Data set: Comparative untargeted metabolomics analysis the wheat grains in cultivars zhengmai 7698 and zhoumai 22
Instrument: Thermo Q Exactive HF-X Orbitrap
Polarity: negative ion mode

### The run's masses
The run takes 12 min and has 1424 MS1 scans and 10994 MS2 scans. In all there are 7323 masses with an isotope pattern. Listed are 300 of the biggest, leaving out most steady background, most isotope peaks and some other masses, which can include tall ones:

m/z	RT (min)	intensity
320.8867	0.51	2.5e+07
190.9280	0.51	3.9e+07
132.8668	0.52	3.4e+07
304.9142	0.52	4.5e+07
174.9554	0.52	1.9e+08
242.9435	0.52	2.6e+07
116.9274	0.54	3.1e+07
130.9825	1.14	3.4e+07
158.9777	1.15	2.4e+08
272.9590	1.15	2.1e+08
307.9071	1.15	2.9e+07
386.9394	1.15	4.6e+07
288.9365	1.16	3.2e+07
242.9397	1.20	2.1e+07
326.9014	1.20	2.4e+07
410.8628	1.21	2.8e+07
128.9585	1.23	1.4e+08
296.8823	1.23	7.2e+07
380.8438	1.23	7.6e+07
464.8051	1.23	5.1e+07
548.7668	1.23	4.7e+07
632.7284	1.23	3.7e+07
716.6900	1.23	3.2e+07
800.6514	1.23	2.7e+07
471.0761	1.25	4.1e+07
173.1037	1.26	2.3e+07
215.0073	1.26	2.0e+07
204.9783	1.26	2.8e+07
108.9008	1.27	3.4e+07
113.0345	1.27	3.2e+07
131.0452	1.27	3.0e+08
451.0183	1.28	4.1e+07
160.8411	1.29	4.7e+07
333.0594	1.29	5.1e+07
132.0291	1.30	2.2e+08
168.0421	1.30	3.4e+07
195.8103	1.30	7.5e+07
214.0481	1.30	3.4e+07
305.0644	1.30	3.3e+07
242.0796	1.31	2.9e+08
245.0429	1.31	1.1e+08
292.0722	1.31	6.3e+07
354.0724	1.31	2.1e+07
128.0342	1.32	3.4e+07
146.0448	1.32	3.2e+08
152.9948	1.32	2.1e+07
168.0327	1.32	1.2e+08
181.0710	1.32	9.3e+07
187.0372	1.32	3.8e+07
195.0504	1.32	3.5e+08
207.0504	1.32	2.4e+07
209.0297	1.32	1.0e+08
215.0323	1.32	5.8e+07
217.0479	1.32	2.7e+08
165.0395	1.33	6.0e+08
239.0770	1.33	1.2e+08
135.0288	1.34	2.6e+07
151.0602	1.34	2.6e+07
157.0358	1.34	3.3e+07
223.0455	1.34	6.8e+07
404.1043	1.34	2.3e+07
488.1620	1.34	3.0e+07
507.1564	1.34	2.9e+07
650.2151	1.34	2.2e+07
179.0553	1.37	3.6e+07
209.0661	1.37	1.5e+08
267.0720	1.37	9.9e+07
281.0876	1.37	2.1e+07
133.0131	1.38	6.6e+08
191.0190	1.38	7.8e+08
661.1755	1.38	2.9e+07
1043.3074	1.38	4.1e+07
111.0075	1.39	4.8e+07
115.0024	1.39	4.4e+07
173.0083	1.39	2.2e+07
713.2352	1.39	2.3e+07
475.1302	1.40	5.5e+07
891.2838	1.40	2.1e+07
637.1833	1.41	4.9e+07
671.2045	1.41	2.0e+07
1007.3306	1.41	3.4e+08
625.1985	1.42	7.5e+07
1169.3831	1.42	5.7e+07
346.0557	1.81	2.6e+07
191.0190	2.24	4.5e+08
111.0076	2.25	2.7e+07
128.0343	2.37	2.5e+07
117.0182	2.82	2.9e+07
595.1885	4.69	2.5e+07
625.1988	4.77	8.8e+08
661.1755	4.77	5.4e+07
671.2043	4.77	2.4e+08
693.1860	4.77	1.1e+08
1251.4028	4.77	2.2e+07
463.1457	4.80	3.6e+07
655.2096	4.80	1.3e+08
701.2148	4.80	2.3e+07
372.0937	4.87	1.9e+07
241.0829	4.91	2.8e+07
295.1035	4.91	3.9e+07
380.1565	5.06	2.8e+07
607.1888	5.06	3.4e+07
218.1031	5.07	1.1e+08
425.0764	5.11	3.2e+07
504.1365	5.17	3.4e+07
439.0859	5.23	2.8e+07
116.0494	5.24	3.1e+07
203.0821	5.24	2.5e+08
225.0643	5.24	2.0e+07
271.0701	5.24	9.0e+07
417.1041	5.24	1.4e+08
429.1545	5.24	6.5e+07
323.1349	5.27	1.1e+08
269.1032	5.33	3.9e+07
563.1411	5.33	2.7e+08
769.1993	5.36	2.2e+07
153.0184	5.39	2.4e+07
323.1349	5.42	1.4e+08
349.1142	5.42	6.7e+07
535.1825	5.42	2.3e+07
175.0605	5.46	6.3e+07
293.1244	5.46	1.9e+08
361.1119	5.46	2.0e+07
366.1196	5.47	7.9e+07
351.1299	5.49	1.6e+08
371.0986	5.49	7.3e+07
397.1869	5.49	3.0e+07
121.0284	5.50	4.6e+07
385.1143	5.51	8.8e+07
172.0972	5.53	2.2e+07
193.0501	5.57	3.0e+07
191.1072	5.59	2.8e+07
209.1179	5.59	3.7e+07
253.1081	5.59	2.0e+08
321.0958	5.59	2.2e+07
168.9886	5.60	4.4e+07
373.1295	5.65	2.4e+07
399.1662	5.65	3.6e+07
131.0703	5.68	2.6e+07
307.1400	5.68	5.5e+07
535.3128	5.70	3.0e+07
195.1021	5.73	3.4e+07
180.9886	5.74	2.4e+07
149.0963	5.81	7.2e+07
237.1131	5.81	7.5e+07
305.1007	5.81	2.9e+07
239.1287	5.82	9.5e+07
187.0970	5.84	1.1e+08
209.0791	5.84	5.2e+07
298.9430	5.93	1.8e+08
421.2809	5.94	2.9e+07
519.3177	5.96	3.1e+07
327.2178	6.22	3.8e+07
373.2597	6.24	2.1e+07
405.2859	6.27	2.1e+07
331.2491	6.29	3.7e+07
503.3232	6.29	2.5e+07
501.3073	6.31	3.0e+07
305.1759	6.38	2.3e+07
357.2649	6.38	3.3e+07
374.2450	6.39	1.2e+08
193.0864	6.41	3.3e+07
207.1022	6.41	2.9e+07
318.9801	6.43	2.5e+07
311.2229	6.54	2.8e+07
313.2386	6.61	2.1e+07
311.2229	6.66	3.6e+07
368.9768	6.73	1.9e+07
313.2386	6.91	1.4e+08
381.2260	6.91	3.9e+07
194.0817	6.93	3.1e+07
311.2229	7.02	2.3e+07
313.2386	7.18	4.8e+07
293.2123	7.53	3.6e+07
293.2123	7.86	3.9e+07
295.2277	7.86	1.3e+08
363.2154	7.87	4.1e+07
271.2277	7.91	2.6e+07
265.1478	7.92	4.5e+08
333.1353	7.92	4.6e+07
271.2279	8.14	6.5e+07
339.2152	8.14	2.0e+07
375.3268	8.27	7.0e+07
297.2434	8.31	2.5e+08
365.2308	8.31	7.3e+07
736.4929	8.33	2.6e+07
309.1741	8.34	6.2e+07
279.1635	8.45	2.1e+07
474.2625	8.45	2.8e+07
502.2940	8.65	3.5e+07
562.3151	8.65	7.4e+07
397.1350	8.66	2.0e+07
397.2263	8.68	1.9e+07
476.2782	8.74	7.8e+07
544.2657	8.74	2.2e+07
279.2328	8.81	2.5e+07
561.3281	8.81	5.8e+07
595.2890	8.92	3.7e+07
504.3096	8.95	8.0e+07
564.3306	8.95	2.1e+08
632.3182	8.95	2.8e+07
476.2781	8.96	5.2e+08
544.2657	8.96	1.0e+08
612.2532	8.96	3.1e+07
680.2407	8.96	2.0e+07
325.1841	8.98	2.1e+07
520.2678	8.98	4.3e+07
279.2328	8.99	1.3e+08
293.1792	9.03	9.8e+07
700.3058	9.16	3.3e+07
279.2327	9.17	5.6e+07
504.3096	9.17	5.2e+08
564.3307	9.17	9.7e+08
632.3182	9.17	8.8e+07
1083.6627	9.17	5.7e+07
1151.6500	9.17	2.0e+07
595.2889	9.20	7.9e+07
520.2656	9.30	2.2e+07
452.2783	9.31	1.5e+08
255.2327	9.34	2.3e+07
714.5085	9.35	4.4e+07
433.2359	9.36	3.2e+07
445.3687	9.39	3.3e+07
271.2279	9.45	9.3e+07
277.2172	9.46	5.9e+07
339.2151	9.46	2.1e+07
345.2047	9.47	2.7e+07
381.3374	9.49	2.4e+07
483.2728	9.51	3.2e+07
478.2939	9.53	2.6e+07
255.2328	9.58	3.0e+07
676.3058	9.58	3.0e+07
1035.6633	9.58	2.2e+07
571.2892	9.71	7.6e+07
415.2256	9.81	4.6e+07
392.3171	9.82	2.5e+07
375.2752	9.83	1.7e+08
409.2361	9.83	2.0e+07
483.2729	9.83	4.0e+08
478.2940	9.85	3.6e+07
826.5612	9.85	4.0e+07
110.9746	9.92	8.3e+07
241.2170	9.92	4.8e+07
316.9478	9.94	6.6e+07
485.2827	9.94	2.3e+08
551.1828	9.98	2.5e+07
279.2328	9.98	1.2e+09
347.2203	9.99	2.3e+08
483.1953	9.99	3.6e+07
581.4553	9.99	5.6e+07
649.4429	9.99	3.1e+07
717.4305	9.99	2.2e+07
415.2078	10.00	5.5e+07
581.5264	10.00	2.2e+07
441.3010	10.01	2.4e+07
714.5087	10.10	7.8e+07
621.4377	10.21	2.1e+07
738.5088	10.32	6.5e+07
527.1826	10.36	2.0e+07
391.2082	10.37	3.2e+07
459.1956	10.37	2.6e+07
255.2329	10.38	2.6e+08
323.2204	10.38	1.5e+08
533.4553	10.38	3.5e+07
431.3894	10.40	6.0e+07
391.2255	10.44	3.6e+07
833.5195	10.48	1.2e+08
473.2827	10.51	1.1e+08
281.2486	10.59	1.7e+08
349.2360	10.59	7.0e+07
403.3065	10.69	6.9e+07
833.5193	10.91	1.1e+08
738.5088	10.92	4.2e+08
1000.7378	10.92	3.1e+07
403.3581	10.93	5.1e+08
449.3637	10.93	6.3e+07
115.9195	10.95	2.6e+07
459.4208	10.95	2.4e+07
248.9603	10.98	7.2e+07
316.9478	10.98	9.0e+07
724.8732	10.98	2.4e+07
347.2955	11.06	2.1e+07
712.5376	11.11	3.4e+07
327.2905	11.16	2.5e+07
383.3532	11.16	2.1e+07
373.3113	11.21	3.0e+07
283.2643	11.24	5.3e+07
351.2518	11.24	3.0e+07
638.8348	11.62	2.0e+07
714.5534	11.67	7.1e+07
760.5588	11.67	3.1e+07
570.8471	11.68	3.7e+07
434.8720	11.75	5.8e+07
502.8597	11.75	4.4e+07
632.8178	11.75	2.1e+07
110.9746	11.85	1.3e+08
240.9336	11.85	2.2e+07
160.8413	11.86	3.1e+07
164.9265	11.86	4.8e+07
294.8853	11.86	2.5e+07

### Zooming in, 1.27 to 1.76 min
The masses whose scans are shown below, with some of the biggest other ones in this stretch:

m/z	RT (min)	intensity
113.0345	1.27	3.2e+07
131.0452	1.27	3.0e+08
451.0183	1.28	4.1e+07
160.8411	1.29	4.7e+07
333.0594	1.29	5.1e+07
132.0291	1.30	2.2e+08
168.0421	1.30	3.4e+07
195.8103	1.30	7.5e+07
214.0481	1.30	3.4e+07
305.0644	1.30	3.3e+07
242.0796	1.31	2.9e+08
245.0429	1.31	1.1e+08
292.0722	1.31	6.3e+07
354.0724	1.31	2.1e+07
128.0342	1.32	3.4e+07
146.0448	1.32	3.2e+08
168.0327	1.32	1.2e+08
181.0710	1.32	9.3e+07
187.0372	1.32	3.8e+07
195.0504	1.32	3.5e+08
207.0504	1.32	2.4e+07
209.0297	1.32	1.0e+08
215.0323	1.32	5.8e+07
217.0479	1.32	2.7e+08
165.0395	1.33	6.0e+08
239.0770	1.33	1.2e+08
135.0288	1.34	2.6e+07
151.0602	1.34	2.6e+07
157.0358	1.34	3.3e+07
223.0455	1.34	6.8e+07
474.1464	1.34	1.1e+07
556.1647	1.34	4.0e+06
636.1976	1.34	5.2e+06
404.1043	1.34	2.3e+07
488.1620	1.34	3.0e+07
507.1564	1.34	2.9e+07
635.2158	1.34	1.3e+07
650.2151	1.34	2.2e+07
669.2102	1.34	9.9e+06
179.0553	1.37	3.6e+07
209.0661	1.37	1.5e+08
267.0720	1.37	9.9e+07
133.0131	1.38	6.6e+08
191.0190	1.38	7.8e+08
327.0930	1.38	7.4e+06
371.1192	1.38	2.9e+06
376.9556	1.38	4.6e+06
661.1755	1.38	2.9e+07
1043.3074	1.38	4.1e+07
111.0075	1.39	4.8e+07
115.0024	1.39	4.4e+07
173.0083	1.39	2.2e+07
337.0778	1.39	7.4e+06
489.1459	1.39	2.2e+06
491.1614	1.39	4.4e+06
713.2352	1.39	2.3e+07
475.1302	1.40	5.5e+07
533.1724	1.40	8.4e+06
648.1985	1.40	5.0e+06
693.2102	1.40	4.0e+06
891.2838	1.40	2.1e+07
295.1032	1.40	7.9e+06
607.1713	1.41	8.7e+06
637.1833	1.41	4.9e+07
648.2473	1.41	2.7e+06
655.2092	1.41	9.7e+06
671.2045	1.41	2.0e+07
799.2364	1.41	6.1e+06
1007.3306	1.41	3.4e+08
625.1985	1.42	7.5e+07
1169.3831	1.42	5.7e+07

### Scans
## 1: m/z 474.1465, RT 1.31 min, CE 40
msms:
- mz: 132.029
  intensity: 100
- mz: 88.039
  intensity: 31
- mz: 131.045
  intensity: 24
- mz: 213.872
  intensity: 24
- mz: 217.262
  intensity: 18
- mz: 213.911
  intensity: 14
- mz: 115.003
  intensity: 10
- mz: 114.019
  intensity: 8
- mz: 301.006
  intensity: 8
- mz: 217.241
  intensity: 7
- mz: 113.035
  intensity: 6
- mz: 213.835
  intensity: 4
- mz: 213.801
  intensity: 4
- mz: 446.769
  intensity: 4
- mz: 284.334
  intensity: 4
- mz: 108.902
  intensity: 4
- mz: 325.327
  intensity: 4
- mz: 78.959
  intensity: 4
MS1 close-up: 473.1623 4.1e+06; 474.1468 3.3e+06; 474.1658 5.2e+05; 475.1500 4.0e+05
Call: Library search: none. Ranked ion formulas (unconfirmed): C29H20N3O4- 0.22.

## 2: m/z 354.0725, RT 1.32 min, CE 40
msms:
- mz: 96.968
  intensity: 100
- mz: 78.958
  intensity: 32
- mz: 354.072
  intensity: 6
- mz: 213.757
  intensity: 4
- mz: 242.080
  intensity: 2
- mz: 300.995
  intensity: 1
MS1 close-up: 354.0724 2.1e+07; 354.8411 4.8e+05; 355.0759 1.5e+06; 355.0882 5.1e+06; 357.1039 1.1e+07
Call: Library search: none. Ranked ion formulas (unconfirmed): C8H22NO10P2- 0.63. Assuming C8H22NO10P2-: fragment formulas: 96.968 H2O4P-, 78.958 O3P-.

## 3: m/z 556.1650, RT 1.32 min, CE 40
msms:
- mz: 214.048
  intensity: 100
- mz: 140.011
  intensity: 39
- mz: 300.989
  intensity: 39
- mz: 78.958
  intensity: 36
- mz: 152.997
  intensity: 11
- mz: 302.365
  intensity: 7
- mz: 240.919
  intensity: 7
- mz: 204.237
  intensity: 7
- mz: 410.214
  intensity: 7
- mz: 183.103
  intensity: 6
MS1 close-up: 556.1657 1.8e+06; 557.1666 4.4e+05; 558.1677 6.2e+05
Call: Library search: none. Ranked ion formulas (unconfirmed): C20H36N3O9P2S- 0.42.

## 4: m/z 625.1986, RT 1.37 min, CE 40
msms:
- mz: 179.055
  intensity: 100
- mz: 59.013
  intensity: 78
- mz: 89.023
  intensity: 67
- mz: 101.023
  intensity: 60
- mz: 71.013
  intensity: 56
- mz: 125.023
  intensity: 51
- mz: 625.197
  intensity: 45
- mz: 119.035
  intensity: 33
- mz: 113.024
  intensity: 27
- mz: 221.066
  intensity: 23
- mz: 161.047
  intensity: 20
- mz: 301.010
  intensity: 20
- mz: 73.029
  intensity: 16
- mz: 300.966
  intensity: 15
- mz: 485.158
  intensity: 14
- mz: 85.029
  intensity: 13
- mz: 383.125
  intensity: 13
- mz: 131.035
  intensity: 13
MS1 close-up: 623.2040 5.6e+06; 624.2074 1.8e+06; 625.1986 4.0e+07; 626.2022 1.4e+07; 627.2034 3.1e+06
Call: [M-H]- of C25H38O18; a weak lead is COc1ccc(OC2OC(COC3OC(COC4OC(CO)C(O)C(O)C4O)C(O)C(O)C3O)C(O)C(O)C2O)cc1O or something close to it. Estimated probability 0.51.
Peak assignments:
625.197 = C25H37O18- precursor
179.055 = C6H11O6-
125.023 = C6H5O3-
113.024 = C5H5O3-
101.023 = C4H5O3-
89.023 = C3H5O3-
85.029 = C4H5O2-
73.029 = C3H5O2-
71.013 = C3H3O2-
59.013 = C2H3O2-

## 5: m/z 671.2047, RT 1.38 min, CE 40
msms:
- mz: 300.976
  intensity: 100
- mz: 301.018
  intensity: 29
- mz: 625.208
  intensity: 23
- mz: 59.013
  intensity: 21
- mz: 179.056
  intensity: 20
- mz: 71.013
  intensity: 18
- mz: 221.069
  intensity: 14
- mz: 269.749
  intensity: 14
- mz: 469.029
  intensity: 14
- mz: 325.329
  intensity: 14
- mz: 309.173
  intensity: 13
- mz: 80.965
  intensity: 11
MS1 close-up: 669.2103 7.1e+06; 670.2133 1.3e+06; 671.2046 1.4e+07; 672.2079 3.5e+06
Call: Appears at about the same time as scan 4, and the two masses fit one molecule, C25H38O18, as [M-H]- there and [M+HCOO]- here. The ion is then C26H39O20-.

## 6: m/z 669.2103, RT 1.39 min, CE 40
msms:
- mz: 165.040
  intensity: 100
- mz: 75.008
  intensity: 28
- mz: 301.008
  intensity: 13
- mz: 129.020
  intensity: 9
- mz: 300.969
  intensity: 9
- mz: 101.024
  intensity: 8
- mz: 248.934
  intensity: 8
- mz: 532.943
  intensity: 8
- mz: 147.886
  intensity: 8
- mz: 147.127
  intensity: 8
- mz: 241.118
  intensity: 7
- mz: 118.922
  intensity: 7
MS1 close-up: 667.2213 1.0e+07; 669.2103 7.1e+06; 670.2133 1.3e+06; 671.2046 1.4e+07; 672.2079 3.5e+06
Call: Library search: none. Ranked ion formulas (unconfirmed): C24H37N4O18- 0.22.

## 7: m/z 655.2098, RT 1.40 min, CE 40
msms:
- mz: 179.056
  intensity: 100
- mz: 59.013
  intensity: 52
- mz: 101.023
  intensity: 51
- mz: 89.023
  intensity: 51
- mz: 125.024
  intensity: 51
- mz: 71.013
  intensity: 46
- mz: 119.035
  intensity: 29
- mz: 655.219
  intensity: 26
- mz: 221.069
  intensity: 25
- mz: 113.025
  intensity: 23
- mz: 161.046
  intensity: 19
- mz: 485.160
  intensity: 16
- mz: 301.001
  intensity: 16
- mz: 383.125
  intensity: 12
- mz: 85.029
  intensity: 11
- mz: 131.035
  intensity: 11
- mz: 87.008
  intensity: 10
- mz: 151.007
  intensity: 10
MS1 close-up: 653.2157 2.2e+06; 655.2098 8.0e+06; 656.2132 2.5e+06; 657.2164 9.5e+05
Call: Ion formula probably C26H39O19-. Estimated probability 0.83.
Peak assignments:
179.056 = C6H11O6-
125.024 = C6H5O3-
113.025 = C5H5O3-
101.023 = C4H5O3-
89.023 = C3H5O3-
87.008 = C3H3O3-
85.029 = C4H5O2-
71.013 = C3H3O2-
59.013 = C2H3O2-

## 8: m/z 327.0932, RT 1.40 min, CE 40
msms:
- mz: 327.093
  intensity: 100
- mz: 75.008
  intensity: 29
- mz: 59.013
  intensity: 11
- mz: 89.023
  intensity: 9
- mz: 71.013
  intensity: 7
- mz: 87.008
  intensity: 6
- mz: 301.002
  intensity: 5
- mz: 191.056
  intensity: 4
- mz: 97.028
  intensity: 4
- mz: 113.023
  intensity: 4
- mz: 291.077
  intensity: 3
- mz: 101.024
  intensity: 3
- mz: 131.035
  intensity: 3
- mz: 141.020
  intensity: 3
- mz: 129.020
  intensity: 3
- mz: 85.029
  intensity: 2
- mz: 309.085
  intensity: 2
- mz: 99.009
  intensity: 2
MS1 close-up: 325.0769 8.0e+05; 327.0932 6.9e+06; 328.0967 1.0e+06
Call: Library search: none. Ranked ion formulas (unconfirmed): C12H15N4O7- 0.24.

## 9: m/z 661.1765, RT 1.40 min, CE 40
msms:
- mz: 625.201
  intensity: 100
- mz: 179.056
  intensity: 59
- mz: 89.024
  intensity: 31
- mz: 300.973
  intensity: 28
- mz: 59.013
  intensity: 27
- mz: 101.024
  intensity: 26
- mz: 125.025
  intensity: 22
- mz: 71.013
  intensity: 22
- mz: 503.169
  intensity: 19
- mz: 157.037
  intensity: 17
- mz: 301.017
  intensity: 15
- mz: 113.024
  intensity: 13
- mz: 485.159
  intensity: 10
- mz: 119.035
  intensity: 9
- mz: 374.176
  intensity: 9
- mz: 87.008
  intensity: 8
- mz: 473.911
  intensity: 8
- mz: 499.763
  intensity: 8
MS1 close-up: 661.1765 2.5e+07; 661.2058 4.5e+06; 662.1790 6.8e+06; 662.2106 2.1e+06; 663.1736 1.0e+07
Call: Comes out with scan 4, and the two masses fit one molecule, C25H38O18, as [M-H]- there and [M+Cl]- here. The ion is then C25H38ClO18-.
Peak assignments:
301.017 = C11H9O10-
300.973 = C11H6ClO8-
179.056 = C6H11O6-
119.035 = C4H7O4-
113.024 = C5H5O3-
101.024 = C4H5O3-
89.024 = C3H5O3-
87.008 = C3H3O3-
71.013 = C3H3O2-
59.013 = C2H3O2-

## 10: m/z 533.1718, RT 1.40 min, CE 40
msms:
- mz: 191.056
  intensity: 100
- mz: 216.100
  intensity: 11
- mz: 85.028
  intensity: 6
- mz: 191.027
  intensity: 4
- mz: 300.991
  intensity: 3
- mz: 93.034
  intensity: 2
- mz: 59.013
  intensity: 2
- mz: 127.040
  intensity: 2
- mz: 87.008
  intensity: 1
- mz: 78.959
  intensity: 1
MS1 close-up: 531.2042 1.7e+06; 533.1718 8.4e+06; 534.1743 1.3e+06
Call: Ion formula probably C19H33O17-. Estimated probability 0.82.
Peak assignments:
191.056 = C7H11O6-
85.028 = C4H5O2-

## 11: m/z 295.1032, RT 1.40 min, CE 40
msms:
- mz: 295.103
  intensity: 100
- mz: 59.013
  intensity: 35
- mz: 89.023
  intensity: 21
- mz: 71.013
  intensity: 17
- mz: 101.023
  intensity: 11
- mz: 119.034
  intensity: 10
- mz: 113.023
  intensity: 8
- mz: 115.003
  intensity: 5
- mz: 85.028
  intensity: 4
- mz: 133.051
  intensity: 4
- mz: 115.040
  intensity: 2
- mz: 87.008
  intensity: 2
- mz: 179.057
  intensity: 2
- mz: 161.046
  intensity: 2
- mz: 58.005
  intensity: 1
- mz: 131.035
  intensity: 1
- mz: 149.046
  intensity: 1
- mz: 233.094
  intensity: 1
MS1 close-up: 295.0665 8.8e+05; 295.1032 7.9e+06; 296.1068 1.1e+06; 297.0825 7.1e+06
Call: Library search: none. Formula: undetermined.

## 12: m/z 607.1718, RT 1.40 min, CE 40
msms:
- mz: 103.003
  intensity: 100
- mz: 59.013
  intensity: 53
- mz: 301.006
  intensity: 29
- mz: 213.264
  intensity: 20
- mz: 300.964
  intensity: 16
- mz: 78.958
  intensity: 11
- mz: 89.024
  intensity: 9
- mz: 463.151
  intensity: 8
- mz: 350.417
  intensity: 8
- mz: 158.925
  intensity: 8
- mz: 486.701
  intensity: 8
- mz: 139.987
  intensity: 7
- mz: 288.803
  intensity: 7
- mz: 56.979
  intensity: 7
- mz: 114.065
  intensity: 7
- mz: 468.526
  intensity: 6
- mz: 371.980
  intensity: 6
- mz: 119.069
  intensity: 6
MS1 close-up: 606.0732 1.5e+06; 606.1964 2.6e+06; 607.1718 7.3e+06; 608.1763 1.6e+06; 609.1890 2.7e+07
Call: Ion formula probably C21H35O20-. This ion alone may not settle the call. Estimated probability 0.77.
Peak assignments:
103.003 = C3H3O4-
89.024 = C3H5O3-
59.013 = C2H3O2-

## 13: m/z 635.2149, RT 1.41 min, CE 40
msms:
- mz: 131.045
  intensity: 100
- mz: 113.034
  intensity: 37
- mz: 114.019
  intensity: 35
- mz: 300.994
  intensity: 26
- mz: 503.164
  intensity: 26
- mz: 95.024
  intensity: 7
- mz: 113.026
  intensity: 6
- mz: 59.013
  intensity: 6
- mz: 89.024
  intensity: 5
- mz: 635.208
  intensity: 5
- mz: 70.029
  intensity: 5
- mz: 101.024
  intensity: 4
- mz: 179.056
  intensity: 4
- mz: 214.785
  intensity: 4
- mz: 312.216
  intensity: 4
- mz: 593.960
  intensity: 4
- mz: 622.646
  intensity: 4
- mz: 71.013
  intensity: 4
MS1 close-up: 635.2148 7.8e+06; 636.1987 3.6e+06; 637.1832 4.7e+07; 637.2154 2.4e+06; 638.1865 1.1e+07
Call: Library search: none. Formula: undetermined.

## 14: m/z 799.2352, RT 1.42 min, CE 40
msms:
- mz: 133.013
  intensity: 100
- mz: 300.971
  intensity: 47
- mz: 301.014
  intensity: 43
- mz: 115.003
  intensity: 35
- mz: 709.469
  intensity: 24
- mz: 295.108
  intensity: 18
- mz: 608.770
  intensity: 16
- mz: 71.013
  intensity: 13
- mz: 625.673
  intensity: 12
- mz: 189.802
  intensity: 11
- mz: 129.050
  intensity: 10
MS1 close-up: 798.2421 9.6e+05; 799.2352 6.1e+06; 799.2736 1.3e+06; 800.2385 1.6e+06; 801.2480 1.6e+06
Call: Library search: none. Formula: undetermined.

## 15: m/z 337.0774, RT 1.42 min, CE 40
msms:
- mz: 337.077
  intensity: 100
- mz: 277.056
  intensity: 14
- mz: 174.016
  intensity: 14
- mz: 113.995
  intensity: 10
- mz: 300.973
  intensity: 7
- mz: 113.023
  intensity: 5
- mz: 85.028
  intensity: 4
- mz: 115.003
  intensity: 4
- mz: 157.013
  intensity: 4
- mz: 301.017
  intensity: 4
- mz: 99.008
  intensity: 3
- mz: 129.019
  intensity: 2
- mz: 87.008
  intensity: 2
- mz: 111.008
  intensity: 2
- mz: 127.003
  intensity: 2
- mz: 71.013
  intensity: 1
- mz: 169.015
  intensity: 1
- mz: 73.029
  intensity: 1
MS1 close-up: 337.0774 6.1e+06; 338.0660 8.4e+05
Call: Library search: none. Formula: undetermined. Mass differences fit C6H12O6 to 157.013.

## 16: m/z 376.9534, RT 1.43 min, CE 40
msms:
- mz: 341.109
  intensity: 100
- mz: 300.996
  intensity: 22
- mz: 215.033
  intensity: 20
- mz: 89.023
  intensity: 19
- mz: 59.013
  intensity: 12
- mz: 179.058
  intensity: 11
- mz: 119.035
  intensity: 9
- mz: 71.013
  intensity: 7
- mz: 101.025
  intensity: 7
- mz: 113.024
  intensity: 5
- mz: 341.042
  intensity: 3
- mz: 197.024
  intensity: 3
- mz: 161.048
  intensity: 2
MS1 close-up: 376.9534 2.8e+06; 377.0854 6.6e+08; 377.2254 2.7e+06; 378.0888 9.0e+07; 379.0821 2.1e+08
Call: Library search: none. Formula: undetermined. The spectrum may be mixed.

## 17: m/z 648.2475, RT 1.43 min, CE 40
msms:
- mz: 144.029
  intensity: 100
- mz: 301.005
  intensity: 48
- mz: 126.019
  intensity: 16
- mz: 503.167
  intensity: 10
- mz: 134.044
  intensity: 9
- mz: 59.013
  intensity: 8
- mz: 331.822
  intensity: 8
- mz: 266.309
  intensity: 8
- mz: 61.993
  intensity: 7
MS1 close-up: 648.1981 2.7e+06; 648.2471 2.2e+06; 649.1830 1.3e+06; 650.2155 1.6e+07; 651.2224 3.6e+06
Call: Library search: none. Ranked ion formulas (unconfirmed): C32H42NO11S- 0.12. The spectrum may be mixed.

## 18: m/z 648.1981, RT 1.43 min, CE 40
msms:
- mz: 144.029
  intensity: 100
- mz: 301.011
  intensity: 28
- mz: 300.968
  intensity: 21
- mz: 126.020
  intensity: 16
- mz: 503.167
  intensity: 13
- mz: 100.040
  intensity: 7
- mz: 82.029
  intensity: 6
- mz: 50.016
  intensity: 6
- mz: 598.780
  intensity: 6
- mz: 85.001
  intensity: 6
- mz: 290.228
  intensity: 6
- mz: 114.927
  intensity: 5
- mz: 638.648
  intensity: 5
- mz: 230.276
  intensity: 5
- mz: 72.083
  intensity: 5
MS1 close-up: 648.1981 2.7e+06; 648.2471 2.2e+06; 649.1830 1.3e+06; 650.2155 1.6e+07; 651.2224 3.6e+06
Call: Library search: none. Formula: undetermined.

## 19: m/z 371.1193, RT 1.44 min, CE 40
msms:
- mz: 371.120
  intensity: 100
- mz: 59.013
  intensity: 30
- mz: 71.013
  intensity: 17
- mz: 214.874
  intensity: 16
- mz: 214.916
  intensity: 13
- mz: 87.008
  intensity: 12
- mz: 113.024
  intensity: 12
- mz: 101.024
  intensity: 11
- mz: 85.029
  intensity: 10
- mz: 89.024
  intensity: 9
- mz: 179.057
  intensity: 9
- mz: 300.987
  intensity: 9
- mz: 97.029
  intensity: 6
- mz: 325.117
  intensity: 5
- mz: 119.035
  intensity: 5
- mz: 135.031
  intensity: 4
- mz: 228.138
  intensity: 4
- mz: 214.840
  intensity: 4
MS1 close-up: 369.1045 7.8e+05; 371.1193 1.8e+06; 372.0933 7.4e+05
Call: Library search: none. Formula: undetermined.

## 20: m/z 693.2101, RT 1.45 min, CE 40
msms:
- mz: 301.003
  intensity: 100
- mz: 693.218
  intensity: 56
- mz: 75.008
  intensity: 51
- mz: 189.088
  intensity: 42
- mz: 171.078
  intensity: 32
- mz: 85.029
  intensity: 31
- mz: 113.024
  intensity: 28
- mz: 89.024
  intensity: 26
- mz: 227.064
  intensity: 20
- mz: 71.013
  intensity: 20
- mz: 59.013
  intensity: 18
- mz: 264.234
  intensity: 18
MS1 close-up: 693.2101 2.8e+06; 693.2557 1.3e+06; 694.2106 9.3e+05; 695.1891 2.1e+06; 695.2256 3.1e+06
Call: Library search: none. Formula: undetermined.

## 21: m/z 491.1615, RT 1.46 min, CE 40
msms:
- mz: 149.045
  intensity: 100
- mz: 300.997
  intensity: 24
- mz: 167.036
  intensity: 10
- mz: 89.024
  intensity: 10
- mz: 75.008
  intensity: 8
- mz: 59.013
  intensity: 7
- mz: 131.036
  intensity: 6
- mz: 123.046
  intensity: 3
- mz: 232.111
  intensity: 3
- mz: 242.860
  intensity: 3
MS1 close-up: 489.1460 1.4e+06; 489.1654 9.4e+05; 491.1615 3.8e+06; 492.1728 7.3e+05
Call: Ion formula probably C17H31O16-. A better scan would help confirm this. Estimated probability 0.77.
Peak assignments:
149.045 = C5H9O5-
89.024 = C3H5O3-
75.008 = C2H3O3-
59.013 = C2H3O2-

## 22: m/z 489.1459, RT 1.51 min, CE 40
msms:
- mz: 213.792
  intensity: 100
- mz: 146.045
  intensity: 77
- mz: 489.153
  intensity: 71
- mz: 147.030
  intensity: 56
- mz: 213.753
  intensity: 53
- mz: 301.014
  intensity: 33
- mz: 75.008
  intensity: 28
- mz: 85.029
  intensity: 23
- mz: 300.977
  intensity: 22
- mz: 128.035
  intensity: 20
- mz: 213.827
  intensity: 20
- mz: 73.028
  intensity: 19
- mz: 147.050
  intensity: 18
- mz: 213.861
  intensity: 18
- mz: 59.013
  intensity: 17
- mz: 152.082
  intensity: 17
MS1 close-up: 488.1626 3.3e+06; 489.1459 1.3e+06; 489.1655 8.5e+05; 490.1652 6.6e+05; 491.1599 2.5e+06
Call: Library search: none. Formula: undetermined.

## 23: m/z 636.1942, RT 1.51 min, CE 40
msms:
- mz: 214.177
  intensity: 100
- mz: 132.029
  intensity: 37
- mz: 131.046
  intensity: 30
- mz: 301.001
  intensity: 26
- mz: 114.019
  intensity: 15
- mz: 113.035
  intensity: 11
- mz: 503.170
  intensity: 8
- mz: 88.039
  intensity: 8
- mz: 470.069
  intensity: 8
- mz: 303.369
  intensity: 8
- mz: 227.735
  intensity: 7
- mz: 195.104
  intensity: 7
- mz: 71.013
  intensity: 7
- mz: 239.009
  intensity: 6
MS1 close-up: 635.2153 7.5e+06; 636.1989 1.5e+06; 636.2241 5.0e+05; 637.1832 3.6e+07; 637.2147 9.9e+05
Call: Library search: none. Formula: undetermined.

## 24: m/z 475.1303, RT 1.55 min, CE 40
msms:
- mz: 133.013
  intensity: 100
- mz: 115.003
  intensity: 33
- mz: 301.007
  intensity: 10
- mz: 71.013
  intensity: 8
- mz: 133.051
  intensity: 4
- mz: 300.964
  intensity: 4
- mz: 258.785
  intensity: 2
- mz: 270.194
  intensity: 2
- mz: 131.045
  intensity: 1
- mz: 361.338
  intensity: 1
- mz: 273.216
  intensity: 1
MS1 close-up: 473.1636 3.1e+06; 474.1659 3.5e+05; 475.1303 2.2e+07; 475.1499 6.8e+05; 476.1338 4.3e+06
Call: Ion formula probably C16H27O16-. Estimated probability 0.51.
Peak assignments:
133.013 = C4H5O5-
115.003 = C4H3O4-
71.013 = C3H3O2-

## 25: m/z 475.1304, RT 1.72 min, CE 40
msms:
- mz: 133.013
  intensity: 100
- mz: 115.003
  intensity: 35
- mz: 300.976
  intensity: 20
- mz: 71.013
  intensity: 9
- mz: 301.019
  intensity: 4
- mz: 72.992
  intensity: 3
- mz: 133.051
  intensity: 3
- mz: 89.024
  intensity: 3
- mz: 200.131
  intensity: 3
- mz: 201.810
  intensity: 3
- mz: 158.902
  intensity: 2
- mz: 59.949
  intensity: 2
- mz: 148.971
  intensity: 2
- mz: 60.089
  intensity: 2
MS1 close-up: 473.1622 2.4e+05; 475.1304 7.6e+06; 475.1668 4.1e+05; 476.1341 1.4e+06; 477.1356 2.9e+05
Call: Ion formula probably C16H27O16-. Estimated probability 0.51.
Peak assignments:
133.013 = C4H5O5-
115.003 = C4H3O4-
71.013 = C3H3O2-

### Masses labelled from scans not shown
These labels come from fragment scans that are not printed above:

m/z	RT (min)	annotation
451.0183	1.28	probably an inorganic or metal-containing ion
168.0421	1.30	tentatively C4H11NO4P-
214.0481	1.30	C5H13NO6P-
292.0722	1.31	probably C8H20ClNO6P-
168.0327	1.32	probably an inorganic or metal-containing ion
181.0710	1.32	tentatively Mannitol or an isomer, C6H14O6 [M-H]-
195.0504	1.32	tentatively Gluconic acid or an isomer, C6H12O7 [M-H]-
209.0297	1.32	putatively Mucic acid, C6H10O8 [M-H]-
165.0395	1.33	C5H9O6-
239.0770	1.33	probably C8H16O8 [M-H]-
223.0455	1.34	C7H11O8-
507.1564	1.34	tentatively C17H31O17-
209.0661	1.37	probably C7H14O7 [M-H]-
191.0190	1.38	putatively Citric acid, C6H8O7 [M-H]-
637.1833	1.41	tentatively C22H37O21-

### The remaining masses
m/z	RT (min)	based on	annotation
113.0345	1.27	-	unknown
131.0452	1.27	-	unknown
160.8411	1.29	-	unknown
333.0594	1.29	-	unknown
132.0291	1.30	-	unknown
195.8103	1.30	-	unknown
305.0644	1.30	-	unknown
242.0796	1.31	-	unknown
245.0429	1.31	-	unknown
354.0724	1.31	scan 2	unknown
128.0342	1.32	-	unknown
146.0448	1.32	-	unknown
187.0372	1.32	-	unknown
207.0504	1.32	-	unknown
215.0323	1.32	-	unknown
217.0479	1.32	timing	probably [M+Cl]- of the molecule that gives 181.0710 (tentatively Mannitol or an isomer)
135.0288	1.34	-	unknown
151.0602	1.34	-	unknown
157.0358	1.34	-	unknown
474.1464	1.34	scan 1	unknown
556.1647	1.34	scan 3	unknown
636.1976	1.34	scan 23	unknown
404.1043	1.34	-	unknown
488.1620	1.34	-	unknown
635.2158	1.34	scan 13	unknown
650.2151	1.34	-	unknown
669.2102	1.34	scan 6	unknown
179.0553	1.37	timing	probably an in-source fragment of the molecule that gives 625.1985 (C25H38O18)
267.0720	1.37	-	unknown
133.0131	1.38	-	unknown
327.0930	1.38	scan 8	unknown
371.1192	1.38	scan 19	unknown
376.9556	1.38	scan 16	unknown
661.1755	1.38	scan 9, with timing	probably [M+Cl]- of the molecule that gives 625.1985 (C25H38O18)
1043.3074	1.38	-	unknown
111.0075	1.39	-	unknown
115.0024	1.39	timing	probably an in-source fragment of the molecule that gives 475.1302 (tentatively C16H27O16-)
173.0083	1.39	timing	probably [M-H-H2O]- of the molecule that gives 191.0190 (putatively Citric acid)
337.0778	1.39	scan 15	unknown
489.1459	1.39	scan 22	unknown
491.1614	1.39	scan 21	tentatively C17H31O16-
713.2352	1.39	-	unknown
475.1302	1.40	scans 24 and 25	tentatively C16H27O16-
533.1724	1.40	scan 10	tentatively C19H33O17-
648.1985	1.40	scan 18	unknown
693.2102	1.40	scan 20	unknown
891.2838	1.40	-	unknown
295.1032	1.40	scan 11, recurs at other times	unknown (perhaps background, or a peak's tail)
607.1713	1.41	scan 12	tentatively C21H35O20-
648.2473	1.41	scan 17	unknown
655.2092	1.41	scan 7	tentatively C26H39O19-
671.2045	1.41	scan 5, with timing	probably [M+HCOO]- of the molecule that gives 625.1985 (C25H38O18)
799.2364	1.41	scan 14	unknown
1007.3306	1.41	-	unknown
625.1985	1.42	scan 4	tentatively COc1ccc(OC2OC(COC3OC(COC4OC(CO)C(O)C(O)C4O)C(O)C(O)C3O)C(O)C(O)C2O)cc1O or an isomer, C25H38O18 [M-H]-
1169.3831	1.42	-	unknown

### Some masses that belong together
- At 1.32 min, 2 masses probably come from one molecule, tentatively Mannitol or an isomer (C6H14O6): 181.0710 [M-H]- and 217.0479 [M+Cl]-.
- At 1.38 min, 2 masses probably come from one molecule, putatively Citric acid (C6H8O7): 191.0190 [M-H]- and 173.0083 [M-H-H2O]-.
- At 1.42 min, 4 masses probably come from one molecule, tentatively COc1ccc(OC2OC(COC3OC(COC4OC(CO)C(O)C(O)C4O)C(O)C(O)C3O)C(O)C(O)C2O)cc1O or an isomer (C25H38O18): 625.1985 [M-H]-, 671.2045 [M+HCOO]-, 661.1755 [M+Cl]- and 179.0553 fragment.